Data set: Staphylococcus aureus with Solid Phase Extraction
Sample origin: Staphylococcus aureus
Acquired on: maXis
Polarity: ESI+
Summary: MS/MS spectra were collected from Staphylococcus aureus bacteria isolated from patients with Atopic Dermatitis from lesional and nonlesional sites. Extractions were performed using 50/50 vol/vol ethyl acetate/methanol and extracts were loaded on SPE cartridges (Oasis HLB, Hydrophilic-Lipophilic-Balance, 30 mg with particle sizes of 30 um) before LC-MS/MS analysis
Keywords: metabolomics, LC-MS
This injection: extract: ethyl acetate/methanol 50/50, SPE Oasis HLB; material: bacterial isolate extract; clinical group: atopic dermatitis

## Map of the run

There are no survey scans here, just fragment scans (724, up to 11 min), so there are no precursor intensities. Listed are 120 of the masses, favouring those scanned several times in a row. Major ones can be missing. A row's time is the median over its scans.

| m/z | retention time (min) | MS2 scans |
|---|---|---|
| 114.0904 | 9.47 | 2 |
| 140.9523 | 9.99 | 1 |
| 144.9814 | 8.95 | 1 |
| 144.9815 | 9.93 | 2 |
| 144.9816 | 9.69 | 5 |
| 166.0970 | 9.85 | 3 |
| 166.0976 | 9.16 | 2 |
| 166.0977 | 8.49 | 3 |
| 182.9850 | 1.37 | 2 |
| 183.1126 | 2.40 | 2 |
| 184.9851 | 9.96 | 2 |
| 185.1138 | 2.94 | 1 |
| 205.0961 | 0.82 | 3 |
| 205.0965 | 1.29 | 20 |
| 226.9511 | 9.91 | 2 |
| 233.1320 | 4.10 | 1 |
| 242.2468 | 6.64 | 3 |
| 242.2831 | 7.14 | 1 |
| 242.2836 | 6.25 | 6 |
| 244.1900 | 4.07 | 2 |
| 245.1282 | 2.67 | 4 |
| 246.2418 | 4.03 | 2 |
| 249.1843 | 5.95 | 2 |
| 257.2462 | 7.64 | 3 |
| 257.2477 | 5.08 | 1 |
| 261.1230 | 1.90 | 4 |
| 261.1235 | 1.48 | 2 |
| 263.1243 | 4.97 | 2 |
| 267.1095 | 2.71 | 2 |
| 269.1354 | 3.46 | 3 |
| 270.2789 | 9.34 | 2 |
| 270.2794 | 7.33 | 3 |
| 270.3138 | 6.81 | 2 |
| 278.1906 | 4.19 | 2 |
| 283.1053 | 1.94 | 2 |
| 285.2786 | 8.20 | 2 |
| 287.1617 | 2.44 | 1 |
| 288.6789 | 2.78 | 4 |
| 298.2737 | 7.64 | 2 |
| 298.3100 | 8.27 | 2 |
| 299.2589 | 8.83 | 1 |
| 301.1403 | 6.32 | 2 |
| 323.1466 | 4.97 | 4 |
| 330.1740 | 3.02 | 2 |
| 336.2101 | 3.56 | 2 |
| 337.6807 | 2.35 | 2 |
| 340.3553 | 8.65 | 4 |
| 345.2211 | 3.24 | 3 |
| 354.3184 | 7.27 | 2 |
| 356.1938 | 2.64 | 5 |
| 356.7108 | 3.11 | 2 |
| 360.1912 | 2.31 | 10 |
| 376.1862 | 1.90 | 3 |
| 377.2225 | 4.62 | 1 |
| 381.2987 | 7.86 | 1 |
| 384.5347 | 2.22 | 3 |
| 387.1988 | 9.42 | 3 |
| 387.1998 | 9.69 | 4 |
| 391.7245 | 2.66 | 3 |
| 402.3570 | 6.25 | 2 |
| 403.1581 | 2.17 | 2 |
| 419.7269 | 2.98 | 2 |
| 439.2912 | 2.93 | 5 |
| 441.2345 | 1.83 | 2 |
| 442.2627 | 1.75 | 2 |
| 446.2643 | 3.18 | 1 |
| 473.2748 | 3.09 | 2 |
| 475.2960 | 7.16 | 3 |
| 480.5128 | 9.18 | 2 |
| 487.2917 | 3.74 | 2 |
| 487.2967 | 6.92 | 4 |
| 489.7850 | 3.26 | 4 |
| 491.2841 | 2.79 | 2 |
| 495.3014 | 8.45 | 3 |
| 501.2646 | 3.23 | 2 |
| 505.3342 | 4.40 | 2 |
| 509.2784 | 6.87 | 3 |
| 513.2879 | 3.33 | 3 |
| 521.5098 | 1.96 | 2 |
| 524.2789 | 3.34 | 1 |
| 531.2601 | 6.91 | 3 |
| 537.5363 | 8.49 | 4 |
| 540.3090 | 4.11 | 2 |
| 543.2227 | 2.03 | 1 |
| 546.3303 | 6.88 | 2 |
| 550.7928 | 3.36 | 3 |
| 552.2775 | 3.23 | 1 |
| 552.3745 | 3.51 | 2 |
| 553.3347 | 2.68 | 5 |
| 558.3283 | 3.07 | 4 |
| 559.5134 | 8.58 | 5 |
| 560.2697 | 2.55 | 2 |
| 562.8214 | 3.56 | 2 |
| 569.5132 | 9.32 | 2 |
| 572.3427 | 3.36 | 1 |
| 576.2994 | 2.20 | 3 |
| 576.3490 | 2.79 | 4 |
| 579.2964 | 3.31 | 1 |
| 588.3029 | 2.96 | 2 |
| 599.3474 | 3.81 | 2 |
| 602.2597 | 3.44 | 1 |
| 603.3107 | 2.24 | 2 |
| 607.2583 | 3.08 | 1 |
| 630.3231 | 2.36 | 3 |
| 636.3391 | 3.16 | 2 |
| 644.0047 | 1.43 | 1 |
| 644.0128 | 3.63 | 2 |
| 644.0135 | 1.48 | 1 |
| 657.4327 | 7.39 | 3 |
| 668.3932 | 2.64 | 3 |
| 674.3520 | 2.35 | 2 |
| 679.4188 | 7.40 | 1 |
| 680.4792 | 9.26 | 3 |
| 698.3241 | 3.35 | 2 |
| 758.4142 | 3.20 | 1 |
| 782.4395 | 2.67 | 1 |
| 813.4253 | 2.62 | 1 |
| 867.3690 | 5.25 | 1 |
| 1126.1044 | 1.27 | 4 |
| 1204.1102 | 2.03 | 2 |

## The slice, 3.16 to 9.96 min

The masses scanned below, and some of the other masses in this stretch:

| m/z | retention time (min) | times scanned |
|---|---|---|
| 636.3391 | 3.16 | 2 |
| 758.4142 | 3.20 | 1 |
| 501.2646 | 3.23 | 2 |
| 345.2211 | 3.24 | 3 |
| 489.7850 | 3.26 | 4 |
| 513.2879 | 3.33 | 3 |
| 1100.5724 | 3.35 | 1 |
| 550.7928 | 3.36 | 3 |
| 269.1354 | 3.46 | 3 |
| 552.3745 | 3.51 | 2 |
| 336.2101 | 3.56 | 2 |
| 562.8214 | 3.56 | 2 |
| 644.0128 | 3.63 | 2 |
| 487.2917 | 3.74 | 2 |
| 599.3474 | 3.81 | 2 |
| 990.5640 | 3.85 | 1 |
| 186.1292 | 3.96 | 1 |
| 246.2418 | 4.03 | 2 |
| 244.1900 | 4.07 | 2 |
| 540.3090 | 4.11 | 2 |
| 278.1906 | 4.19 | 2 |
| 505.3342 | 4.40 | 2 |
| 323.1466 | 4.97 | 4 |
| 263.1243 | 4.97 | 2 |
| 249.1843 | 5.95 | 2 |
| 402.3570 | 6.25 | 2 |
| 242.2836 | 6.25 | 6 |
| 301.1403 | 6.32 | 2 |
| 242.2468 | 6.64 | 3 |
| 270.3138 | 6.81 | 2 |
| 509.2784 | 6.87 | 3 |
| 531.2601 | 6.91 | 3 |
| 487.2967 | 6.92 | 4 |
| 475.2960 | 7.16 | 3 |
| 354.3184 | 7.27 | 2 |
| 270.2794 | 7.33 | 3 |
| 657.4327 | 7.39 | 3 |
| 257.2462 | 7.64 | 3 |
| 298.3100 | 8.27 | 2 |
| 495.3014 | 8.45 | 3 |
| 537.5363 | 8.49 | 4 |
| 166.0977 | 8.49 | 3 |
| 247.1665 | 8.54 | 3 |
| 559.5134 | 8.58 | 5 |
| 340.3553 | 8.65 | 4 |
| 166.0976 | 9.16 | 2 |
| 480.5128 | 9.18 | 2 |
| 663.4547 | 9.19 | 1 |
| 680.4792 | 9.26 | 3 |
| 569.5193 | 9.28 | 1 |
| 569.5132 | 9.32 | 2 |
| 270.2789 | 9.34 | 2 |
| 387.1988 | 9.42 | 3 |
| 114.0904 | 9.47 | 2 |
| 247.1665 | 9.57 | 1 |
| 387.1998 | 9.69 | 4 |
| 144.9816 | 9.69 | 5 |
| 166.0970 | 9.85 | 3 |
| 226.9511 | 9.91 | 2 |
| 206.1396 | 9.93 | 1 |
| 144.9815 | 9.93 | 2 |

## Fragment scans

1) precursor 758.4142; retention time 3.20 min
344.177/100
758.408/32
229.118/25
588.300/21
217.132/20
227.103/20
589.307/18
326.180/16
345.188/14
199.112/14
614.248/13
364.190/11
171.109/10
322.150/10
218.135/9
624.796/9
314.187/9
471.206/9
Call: Tentative composition C37H56N7O10+. A better scan would help confirm this.
Structure candidates for C37H55N7O10 [M+H]+, most likely first: CC(NC(=O)C(N)C(C)C)C(=O)N1CCCC1C(=O)NC(Cc1ccccc1)C(=O)N1CCCC1C(=O)NC(CCC(=O)O)C(=O)NC(C(=O)O)C(C)C (in silico) (0.12); other (0.88)
Annotated peaks: 217.132: C13H17N2O+; 758.408: C37H56N7O10+ (precursor)

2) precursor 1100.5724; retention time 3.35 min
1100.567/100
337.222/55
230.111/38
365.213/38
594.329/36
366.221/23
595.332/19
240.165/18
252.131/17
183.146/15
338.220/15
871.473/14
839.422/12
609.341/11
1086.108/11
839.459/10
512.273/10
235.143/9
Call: Tentative composition C55H78N11O13+.
Structure candidates for C55H77N11O13 [M+H]+, most likely first: CCC(C)C(NC(=O)C1CCCN1C(=O)CNC(=O)C1CCCN1C(=O)C(Cc1ccccc1)NC(=O)C1CCCN1C(=O)C(Cc1ccc(O)cc1)NC(=O)C(N)C(C)C)C(=O)N1CCCC1C(=O)NC(CC(N)=O)C(=O)O (0.21); other (0.79)

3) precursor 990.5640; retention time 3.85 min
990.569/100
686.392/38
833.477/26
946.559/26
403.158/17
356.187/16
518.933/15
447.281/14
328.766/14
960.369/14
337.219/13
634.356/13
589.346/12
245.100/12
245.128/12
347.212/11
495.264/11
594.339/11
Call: Likely formula C49H77N9O11 ([M+Na]+, ion C49H77N9NaO11+). Another ion of the same compound would help confirm this.

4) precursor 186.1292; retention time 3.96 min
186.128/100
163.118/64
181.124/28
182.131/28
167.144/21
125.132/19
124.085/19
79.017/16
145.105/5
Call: By mass alone: 125.132 C9H17+. No formula scored well. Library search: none.

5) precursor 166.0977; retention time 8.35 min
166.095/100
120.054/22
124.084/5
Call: Likely formula C8H11N3O ([M+H]+, ion C8H12N3O+). A better scan would help confirm this.
Structure candidates for C8H11N3O [M+H]+, most likely first: N-(4,6-dimethylpyrimidin-2-yl)acetamide, CC(=O)Nc1nc(C)cc(C)n1 (0.17); other (0.83)
Annotated peaks: 120.054: C6H6N3+; 166.095: C8H12N3O+ (precursor)

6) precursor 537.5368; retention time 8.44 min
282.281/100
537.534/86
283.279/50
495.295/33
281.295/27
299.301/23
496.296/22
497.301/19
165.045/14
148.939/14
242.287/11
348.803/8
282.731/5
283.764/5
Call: Ion formula C34H69N2O2+; adduct and structure open. A better scan would help confirm this.

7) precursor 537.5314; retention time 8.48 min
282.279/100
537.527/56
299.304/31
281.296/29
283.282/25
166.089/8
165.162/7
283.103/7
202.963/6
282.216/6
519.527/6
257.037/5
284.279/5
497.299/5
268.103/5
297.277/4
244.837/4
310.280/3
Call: [M+H]+ of C34H68N2O2; a weak lead is N-[2-(hexadecanoylamino)ethyl]hexadecanamide, CCCCCCCCCCCCCCCC(=O)NCCNC(=O)CCCCCCCCCCCCCCC or something close to it.
Annotated peaks: 165.162: C12H21+; 281.296: C18H37N2+; 282.279: C18H36NO+; 297.277: C19H37O2+; 299.304: C18H39N2O+; 519.527: C34H67N2O+

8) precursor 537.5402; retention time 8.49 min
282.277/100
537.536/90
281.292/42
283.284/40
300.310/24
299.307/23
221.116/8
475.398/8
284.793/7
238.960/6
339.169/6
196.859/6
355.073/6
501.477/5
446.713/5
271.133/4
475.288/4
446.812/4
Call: [M+H]+ of C34H68N2O2; a weak lead is N-[2-(hexadecanoylamino)ethyl]hexadecanamide, CCCCCCCCCCCCCCCC(=O)NCCNC(=O)CCCCCCCCCCCCCCC or something close to it. Likely class: Fatty Acyls.
Annotated peaks: 281.292: C18H37N2+; 282.277: C18H36NO+; 299.307: C18H39N2O+; 537.536: C34H69N2O2+ (precursor)

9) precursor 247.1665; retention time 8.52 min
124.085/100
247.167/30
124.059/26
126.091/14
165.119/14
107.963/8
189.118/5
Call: Tentative composition C12H19N6+. A better scan would help confirm this.
Annotated peaks: 124.085: C6H10N3+; 247.167: C12H19N6+ (precursor)

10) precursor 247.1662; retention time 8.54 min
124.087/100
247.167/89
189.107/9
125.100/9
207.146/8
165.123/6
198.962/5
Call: Tentative composition C12H19N6+.
Annotated peaks: 124.087: C6H10N3+; 247.167: C12H19N6+ (precursor)

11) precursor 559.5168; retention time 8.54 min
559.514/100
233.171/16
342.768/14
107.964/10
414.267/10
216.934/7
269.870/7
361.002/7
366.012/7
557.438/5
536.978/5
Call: Ion formula C34H68N2NaO2+; adduct and structure open. Another ion of the same compound would help confirm this.

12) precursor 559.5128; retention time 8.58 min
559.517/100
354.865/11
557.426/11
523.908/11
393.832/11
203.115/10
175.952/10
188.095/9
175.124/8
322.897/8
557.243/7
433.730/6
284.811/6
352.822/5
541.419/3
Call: Tentative composition C34H68N2NaO2+. Another ion of the same compound would help confirm this.

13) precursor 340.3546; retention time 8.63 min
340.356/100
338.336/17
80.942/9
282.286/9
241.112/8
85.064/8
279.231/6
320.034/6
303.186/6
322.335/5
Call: Ion formula C22H46NO+; adduct and structure open. A better scan would help confirm this.

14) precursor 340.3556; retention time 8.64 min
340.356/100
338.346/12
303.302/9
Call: Tentative composition C22H46NO+. A better scan would help confirm this.

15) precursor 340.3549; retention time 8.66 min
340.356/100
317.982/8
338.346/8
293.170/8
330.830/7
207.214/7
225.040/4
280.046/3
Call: Tentative composition C22H46NO+. A better scan would help confirm this.

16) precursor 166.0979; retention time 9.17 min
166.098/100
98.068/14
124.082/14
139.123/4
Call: Ion formula C8H12N3O+; adduct and structure open. A better scan would help confirm this.

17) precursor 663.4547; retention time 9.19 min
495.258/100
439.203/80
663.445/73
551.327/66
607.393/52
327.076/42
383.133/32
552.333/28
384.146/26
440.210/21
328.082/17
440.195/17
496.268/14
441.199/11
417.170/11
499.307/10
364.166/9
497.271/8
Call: Tentatively Tris(2,4-di-tert-butylphenyl)phosphate, CC(C)(C)c1ccc(OP(=O)(Oc2ccc(C(C)(C)C)cc2C(C)(C)C)Oc2ccc(C(C)(C)C)cc2C(C)(C)C)c(C(C)(C)C)c1 (C42H63O4P, [M+H]+).
Structure candidates for C42H63O4P [M+H]+, most likely first: Tris(2,4-di-tert-butylphenyl)phosphate, CC(C)(C)c1ccc(OP(=O)(Oc2ccc(C(C)(C)C)cc2C(C)(C)C)Oc2ccc(C(C)(C)C)cc2C(C)(C)C)c(C(C)(C)C)c1 (0.63); other (0.37)
Annotated peaks: 439.203: C26H32O4P+; 551.327: C34H48O4P+; 607.393: C38H56O4P+; 663.445: C42H64O4P+ (precursor)

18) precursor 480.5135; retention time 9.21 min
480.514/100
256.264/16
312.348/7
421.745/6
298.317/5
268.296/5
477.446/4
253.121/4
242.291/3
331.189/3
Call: Tentative composition C32H66NO+.

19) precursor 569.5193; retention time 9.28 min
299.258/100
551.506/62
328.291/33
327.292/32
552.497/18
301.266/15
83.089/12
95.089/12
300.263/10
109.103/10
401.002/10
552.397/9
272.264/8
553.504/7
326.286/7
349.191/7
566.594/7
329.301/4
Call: Tentative composition C35H69O5+. A better scan would help confirm this.
Annotated peaks: 299.258: C18H35O3+; 327.292: C20H39O3+; 551.506: C35H67O4+

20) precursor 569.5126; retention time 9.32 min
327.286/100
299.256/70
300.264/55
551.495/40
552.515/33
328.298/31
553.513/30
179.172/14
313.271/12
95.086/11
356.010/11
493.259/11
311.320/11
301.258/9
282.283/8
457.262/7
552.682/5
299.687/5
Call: Tentative composition C35H69O5+.
Annotated peaks: 95.086: C7H11+; 299.256: C18H35O3+; 313.271: C19H37O3+; 327.286: C20H39O3+; 551.495: C35H67O4+

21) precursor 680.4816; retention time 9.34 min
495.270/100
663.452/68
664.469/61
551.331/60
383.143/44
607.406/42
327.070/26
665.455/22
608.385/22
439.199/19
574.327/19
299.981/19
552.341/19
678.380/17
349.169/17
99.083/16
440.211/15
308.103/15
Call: Comes out with scan 17, and the two masses fit one molecule, C42H63O4P, as [M+H]+ there and [M+NH4]+ here. The ion is then C42H67NO4P+.

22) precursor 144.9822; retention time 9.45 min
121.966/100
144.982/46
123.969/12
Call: Ion formula C5H2N2NaS+; adduct and structure open. A better scan would help confirm this. Much of the strong signal is not assigned to this ion.

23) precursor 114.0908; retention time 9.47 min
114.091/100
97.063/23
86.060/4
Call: Likely formula C6H11NO ([M+H]+, ion C6H12NO+).
Annotated peaks: 86.060: C4H8NO+; 97.063: C6H9O+; 114.091: C6H12NO+ (precursor)

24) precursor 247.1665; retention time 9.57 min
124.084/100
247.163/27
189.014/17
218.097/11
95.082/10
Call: Tentative composition C12H19N6+. A better scan would help confirm this. Much of the strong signal is not assigned to this ion.

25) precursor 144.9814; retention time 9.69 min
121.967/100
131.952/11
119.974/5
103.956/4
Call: Tentative composition C5H2N2NaS+. A better scan would help confirm this. Much of the strong signal is not assigned to this ion.

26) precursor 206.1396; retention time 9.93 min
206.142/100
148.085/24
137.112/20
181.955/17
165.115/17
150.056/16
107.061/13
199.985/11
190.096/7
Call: Tentative composition C10H16N5+. Another ion of the same compound would help confirm this.

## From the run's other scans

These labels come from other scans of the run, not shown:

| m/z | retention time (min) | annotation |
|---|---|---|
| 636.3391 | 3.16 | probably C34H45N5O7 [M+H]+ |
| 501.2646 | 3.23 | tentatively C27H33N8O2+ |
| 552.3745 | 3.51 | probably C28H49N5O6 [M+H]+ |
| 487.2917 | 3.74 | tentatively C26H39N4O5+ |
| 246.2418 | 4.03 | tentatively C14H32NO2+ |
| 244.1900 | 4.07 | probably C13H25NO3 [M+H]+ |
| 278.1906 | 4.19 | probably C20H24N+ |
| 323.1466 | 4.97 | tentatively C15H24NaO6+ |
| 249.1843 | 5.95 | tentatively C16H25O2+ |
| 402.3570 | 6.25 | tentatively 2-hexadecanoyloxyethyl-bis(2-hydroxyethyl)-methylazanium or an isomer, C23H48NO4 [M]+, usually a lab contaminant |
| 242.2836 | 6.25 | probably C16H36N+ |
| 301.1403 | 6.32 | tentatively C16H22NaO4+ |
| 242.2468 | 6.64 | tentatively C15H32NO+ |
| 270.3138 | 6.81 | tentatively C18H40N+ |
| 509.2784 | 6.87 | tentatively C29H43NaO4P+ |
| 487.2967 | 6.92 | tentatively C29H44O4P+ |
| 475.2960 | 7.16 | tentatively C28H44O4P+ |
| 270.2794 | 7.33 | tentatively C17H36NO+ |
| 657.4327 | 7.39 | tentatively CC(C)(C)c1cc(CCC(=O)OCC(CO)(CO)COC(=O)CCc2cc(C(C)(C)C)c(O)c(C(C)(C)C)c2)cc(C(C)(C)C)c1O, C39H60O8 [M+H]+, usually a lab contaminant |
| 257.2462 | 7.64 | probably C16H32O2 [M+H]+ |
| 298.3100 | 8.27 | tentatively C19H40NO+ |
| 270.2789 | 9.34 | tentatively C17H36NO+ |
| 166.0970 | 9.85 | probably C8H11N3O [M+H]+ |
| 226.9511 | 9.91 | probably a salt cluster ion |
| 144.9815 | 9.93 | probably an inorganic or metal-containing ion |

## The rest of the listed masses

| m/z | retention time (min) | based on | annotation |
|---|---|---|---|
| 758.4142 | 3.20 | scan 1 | tentatively C37H56N7O10+ |
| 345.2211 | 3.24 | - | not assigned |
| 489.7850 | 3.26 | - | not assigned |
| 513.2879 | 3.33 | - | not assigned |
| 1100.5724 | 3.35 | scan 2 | tentatively C55H78N11O13+ |
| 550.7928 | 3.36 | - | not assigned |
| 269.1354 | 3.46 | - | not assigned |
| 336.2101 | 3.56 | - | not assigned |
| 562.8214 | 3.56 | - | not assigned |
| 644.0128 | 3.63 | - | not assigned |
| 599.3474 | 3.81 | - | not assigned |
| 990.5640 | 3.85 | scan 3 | probably C49H77N9O11 [M+Na]+ |
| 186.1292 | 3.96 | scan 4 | not assigned |
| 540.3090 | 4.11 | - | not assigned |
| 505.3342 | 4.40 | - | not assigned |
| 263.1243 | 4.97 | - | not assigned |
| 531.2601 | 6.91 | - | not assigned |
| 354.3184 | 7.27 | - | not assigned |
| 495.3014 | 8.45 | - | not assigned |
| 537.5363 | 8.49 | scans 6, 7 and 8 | tentatively N-[2-(hexadecanoylamino)ethyl]hexadecanamide or an isomer, C34H68N2O2 [M+H]+, usually a lab contaminant |
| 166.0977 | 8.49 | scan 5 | probably C8H11N3O [M+H]+ |
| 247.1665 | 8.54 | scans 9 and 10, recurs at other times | tentatively C12H19N6+ (perhaps background, or a peak's tail) |
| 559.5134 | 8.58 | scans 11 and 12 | probably C34H68N2NaO2+ |
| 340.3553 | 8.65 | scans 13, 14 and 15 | probably C22H46NO+ |
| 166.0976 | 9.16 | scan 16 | probably C8H12N3O+ |
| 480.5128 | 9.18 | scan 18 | tentatively C32H66NO+ |
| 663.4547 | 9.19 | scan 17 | tentatively Tris(2,4-di-tert-butylphenyl)phosphate, C42H63O4P [M+H]+, usually a lab contaminant |
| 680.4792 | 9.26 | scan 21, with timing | probably [M+NH4]+ of the molecule that gives 663.4547 (tentatively Tris(2,4-di-tert-butylphenyl)phosphate), usually a lab contaminant |
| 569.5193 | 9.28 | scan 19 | tentatively C35H69O5+ |
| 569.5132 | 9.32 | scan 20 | tentatively C35H69O5+ |
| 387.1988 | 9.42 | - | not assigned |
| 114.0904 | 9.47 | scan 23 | probably C6H11NO [M+H]+ |
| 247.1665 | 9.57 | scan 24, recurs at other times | tentatively C12H19N6+ (the spectrum may be mixed) (perhaps background, or a peak's tail) |
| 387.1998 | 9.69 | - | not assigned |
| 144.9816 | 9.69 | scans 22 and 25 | probably C5H2N2NaS+ (the spectrum may be mixed) |
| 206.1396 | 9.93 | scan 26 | tentatively C10H16N5+ |

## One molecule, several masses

- At 9.19 min, 2 masses probably come from one molecule, tentatively Tris(2,4-di-tert-butylphenyl)phosphate (C42H63O4P), usually a lab contaminant: 663.4547 [M+H]+ and 680.4792 [M+NH4]+.